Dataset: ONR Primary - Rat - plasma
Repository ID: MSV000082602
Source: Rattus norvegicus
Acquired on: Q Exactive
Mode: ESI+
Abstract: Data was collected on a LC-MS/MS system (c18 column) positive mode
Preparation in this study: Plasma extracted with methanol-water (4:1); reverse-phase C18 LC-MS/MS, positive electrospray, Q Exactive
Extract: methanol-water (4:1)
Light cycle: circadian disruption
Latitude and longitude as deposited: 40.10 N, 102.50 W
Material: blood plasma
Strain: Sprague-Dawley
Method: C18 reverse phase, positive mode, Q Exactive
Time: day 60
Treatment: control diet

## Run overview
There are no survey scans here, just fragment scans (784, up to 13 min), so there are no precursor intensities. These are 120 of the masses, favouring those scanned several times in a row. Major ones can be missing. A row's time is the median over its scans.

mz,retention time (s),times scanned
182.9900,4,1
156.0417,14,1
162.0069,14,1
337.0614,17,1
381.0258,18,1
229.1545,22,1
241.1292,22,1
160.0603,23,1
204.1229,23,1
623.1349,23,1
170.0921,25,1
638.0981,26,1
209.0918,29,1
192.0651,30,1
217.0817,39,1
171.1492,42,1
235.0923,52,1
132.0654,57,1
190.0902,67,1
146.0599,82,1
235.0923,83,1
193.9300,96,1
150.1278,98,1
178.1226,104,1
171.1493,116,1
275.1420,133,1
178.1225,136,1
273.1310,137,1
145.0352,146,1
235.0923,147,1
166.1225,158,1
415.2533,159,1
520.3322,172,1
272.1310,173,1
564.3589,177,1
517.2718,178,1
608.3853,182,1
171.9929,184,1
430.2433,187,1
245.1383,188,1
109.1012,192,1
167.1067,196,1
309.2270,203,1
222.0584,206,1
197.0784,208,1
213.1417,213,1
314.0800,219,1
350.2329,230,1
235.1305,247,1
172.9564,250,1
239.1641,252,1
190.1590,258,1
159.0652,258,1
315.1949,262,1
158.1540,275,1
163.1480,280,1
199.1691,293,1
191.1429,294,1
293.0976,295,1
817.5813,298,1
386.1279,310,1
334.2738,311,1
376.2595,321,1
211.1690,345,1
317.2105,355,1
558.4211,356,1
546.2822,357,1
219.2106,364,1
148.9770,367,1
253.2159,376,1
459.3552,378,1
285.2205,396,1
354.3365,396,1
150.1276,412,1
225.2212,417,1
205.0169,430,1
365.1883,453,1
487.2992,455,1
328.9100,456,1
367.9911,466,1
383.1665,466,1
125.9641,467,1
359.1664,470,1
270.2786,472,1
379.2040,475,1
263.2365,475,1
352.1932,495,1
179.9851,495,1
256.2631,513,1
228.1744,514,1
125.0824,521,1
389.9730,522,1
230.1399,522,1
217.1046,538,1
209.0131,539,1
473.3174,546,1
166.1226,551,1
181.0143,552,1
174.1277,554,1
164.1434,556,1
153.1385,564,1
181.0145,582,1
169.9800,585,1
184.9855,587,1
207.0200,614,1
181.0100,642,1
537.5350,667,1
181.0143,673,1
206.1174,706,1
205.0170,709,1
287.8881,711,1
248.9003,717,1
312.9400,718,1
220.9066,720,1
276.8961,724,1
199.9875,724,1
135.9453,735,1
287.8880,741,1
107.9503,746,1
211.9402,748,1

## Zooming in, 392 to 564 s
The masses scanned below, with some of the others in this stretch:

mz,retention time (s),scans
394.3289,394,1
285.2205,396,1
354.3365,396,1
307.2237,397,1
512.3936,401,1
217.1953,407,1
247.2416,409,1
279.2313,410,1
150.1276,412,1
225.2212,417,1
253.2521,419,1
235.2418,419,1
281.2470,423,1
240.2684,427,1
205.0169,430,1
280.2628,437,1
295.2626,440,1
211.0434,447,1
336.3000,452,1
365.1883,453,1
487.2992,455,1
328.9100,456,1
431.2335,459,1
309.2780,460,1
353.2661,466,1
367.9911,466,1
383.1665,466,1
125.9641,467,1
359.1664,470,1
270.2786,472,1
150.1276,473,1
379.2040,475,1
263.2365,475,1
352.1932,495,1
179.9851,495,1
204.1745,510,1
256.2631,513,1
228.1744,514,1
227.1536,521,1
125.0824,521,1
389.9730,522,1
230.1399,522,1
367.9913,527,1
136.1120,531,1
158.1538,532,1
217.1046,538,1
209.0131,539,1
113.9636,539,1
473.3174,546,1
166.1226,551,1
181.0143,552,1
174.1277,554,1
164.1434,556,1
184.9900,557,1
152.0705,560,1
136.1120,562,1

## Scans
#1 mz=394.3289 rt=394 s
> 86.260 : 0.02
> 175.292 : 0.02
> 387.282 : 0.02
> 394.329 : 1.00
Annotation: Composition C22H45NNaO3+; not identified further. This ion alone may not settle the call.

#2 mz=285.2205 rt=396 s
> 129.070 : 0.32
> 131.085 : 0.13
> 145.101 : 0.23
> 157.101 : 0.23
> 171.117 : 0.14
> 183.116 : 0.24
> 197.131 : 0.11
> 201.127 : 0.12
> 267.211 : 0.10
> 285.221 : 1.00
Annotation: Composition C20H29O+; not identified further.
Peak assignments:
  129.070: C10H9+
  131.085: C10H11+
  145.101: C11H13+
  157.101: C12H13+
  171.117: C13H15+
  183.116: C14H15+
  201.127: C14H17O+
  267.211: C20H27+
  285.221: C20H29O+ precursor

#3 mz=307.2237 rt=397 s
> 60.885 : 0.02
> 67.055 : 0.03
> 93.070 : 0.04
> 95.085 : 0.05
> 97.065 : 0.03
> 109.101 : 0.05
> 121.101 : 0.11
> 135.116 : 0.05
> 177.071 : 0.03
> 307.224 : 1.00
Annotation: Low-mass fragments fit 109.101 C8H13+, 97.065 C6H9O+, 95.085 C7H11+, 93.070 C7H9+, 67.055 C5H7+.

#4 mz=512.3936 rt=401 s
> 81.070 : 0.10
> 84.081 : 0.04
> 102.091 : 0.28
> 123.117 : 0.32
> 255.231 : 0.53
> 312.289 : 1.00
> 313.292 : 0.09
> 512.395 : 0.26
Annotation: Ion formula probably C29H54NO6+.
Peak assignments:
  81.070: C6H9+
  84.081: C5H10N+
  102.091: C5H12NO+
  123.117: C9H15+
  255.231: C16H31O2+
  312.289: C19H38NO2+
  512.395: C29H54NO6+ precursor

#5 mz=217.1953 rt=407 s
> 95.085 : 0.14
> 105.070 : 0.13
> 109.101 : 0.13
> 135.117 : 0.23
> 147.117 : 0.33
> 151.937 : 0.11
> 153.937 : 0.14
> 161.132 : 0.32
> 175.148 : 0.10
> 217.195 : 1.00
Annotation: Composition C16H25+; not identified further.
Peak assignments:
  95.085: C7H11+
  105.070: C8H9+
  109.101: C8H13+
  135.117: C10H15+
  147.117: C11H15+
  161.132: C12H17+
  175.148: C13H19+
  217.195: C16H25+ precursor

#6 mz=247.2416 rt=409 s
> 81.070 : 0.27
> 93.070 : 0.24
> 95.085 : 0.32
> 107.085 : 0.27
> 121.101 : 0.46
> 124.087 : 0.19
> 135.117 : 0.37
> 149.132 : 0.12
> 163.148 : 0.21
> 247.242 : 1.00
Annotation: Composition C18H31+; not identified further.
Peak assignments:
  81.070: C6H9+
  93.070: C7H9+
  95.085: C7H11+
  107.085: C8H11+
  121.101: C9H13+
  135.117: C10H15+
  149.132: C11H17+
  163.148: C12H19+
  247.242: C18H31+ precursor

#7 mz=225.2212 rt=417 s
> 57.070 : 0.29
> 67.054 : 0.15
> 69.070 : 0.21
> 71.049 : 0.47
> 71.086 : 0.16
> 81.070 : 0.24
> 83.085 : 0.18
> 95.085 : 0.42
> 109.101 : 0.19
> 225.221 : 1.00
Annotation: Composition C15H29O+; not identified further.
Peak assignments:
  57.070: C4H9+
  67.054: C5H7+
  69.070: C5H9+
  71.049: C4H7O+
  71.086: C5H11+
  81.070: C6H9+
  83.085: C6H11+
  95.085: C7H11+
  109.101: C8H13+
  225.221: C15H29O+ precursor

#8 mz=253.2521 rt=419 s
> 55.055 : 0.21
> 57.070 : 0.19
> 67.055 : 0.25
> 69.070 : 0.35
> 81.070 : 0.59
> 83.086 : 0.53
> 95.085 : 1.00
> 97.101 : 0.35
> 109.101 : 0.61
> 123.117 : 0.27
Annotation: Composition C17H33O+; not identified further.
Peak assignments:
  55.055: C4H7+
  57.070: C4H9+
  67.055: C5H7+
  69.070: C5H9+
  81.070: C6H9+
  83.086: C6H11+
  95.085: C7H11+
  97.101: C7H13+
  109.101: C8H13+
  123.117: C9H15+

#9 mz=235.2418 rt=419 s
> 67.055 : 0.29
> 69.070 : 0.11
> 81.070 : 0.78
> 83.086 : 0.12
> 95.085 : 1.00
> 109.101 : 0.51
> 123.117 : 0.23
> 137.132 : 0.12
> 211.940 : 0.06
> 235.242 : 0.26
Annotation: Composition C17H31+; not identified further.
Possible structures (probability):
  0.14 heptadeca-8,10-dien-7-ol, CCCCCCC=CC=CC(O)CCCCCC as [M+H-H2O]+
  0.14 heptadeca-9,11-dien-8-ol, CCCCCC=CC=CC(O)CCCCCCC as [M+H-H2O]+
  0.13 heptadeca-7,9-dien-6-ol, CCCCCCCC=CC=CC(O)CCCCC as [M+H-H2O]+
  0.08 3Z,6Z,9Z-Heptadecatriene, CCC=CCC=CCC=CCCCCCCC as [M+H]+
  0.51 not listed
Peak assignments:
  67.055: C5H7+
  69.070: C5H9+
  81.070: C6H9+
  83.086: C6H11+
  95.085: C7H11+
  109.101: C8H13+
  123.117: C9H15+
  137.132: C10H17+
  235.242: C17H31+ precursor

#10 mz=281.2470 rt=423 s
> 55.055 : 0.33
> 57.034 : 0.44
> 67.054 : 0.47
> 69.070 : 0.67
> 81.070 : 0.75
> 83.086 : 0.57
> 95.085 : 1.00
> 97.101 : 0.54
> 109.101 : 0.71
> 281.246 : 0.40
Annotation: Composition C18H33O2+; not identified further. Class: Fatty Acyls.
Peak assignments:
  55.055: C4H7+
  57.034: C3H5O+
  67.054: C5H7+
  69.070: C5H9+
  81.070: C6H9+
  83.086: C6H11+
  95.085: C7H11+
  97.101: C7H13+
  109.101: C8H13+
  281.246: C18H33O2+ precursor

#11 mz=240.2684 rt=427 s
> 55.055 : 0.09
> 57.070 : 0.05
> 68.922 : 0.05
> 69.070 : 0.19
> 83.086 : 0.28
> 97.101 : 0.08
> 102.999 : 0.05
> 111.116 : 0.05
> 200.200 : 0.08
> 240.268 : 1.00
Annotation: Composition C16H34N+; not identified further.
Peak assignments:
  55.055: C4H7+
  57.070: C4H9+
  69.070: C5H9+
  83.086: C6H11+
  97.101: C7H13+
  111.116: C8H15+
  240.268: C16H34N+ precursor

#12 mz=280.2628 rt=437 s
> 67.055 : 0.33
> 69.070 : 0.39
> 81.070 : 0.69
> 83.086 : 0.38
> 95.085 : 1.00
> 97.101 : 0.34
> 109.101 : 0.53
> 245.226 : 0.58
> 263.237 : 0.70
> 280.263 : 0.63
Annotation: Composition C18H34NO+; not identified further. Class: Fatty Acyls.
Peak assignments:
  67.055: C5H7+
  69.070: C5H9+
  81.070: C6H9+
  83.086: C6H11+
  95.085: C7H11+
  97.101: C7H13+
  109.101: C8H13+
  245.226: C18H29+
  263.237: C18H31O+
  280.263: C18H34NO+ precursor

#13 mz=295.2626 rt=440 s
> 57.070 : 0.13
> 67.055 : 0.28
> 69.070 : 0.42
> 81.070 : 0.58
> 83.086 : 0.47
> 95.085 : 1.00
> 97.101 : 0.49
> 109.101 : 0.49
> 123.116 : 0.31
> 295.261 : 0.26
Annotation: Composition C19H35O2+; not identified further. Class: Fatty Acyls.
Peak assignments:
  57.070: C4H9+
  67.055: C5H7+
  69.070: C5H9+
  81.070: C6H9+
  83.086: C6H11+
  95.085: C7H11+
  97.101: C7H13+
  109.101: C8H13+
  123.116: C9H15+
  295.261: C19H35O2+ precursor

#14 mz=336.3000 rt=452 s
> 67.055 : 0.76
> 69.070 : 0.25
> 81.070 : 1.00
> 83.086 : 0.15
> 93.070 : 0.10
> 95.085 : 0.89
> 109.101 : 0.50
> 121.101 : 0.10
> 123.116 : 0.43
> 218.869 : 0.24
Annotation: Low-mass fragments fit 123.116 C9H15+, 121.101 C9H13+, 109.101 C8H13+, 95.085 C7H11+, 93.070 C7H9+, 83.086 C6H11+, 81.070 C6H9+, 69.070 C5H9+, 67.055 C5H7+.

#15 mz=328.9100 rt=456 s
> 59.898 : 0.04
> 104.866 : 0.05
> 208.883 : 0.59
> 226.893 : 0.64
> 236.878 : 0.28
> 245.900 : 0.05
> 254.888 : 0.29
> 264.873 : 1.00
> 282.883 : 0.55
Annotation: Reads as inorganic or metal-containing ion.

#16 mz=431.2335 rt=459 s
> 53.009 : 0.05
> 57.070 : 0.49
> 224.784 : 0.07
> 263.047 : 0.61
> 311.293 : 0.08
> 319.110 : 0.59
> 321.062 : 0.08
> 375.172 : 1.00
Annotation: Likely formula C25H35O4P ([M+H]+, ion C25H36O4P+). Class: Organic phosphoric acids and derivatives.
Peak assignments:
  57.070: C4H9+
  263.047: C13H12O4P+
  319.110: C17H20O4P+
  375.172: C21H28O4P+

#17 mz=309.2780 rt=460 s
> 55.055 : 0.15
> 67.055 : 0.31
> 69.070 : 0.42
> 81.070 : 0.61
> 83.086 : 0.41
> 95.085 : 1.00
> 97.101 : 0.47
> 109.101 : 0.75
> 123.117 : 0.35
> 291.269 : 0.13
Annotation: Composition C20H37O2+; not identified further. Class: Fatty Acyls.
Peak assignments:
  55.055: C4H7+
  67.055: C5H7+
  69.070: C5H9+
  81.070: C6H9+
  83.086: C6H11+
  95.085: C7H11+
  97.101: C7H13+
  109.101: C8H13+
  123.117: C9H15+
  291.269: C20H35O+

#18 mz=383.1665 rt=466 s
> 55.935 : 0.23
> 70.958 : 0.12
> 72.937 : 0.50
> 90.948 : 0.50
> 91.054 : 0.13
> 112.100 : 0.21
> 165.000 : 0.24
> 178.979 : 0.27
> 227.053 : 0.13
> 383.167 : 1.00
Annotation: Reads as iron adduct ion (FeC13H33N3O6+).

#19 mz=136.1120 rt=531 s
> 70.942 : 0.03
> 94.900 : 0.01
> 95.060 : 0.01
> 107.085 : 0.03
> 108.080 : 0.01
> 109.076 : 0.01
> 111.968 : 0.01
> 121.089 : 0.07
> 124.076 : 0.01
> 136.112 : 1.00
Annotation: Composition C9H14N+; not identified further.
Peak assignments:
  107.085: C8H11+
  108.080: C7H10N+
  121.089: C8H11N+•
  136.112: C9H14N+ precursor

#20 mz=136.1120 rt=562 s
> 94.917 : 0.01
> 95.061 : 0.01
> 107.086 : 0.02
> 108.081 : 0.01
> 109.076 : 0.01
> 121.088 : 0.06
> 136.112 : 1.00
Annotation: Composition C9H14N+; not identified further.
Peak assignments:
  107.086: C8H11+
  108.081: C7H10N+
  121.088: C8H11N+•
  136.112: C9H14N+ precursor

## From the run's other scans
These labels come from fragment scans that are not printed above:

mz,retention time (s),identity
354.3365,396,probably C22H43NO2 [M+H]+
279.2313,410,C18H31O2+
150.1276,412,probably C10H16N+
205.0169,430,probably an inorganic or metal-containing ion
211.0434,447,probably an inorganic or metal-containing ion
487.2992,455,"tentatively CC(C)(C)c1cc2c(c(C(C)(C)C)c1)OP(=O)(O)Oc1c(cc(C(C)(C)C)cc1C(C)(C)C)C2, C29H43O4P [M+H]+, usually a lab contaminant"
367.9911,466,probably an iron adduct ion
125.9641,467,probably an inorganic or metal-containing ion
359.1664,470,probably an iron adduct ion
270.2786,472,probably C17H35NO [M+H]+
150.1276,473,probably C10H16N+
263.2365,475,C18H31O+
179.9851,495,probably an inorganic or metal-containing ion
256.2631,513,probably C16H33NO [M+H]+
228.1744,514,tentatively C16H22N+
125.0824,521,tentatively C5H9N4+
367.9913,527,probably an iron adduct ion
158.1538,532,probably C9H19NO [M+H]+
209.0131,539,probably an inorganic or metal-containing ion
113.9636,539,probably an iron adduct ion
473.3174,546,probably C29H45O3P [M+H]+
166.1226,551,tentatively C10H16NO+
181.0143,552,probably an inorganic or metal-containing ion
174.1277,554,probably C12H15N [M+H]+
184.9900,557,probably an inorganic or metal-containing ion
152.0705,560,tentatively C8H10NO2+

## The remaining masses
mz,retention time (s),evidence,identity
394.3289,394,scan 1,probably C22H45NNaO3+
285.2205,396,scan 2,C20H29O+
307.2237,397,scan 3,unlabelled
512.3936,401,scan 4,tentatively C29H54NO6+
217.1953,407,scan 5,C16H25+
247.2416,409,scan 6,C18H31+
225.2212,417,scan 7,C15H29O+
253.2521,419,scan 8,C17H33O+
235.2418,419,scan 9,C17H31+
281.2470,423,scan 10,C18H33O2+
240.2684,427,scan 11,C16H34N+
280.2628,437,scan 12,C18H34NO+
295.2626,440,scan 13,C19H35O2+
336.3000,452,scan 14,unlabelled
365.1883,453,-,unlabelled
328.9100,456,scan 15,probably an inorganic or metal-containing ion
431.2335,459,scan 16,probably C25H35O4P [M+H]+
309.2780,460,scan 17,C20H37O2+
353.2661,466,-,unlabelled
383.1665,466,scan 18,probably an iron adduct ion
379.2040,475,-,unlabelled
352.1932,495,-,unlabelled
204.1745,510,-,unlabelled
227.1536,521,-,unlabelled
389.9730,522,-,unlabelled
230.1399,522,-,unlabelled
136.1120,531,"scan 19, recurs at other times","C9H14N+ (perhaps background, or a peak's tail)"
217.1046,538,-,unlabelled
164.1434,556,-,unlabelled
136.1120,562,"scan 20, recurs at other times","C9H14N+ (perhaps background, or a peak's tail)"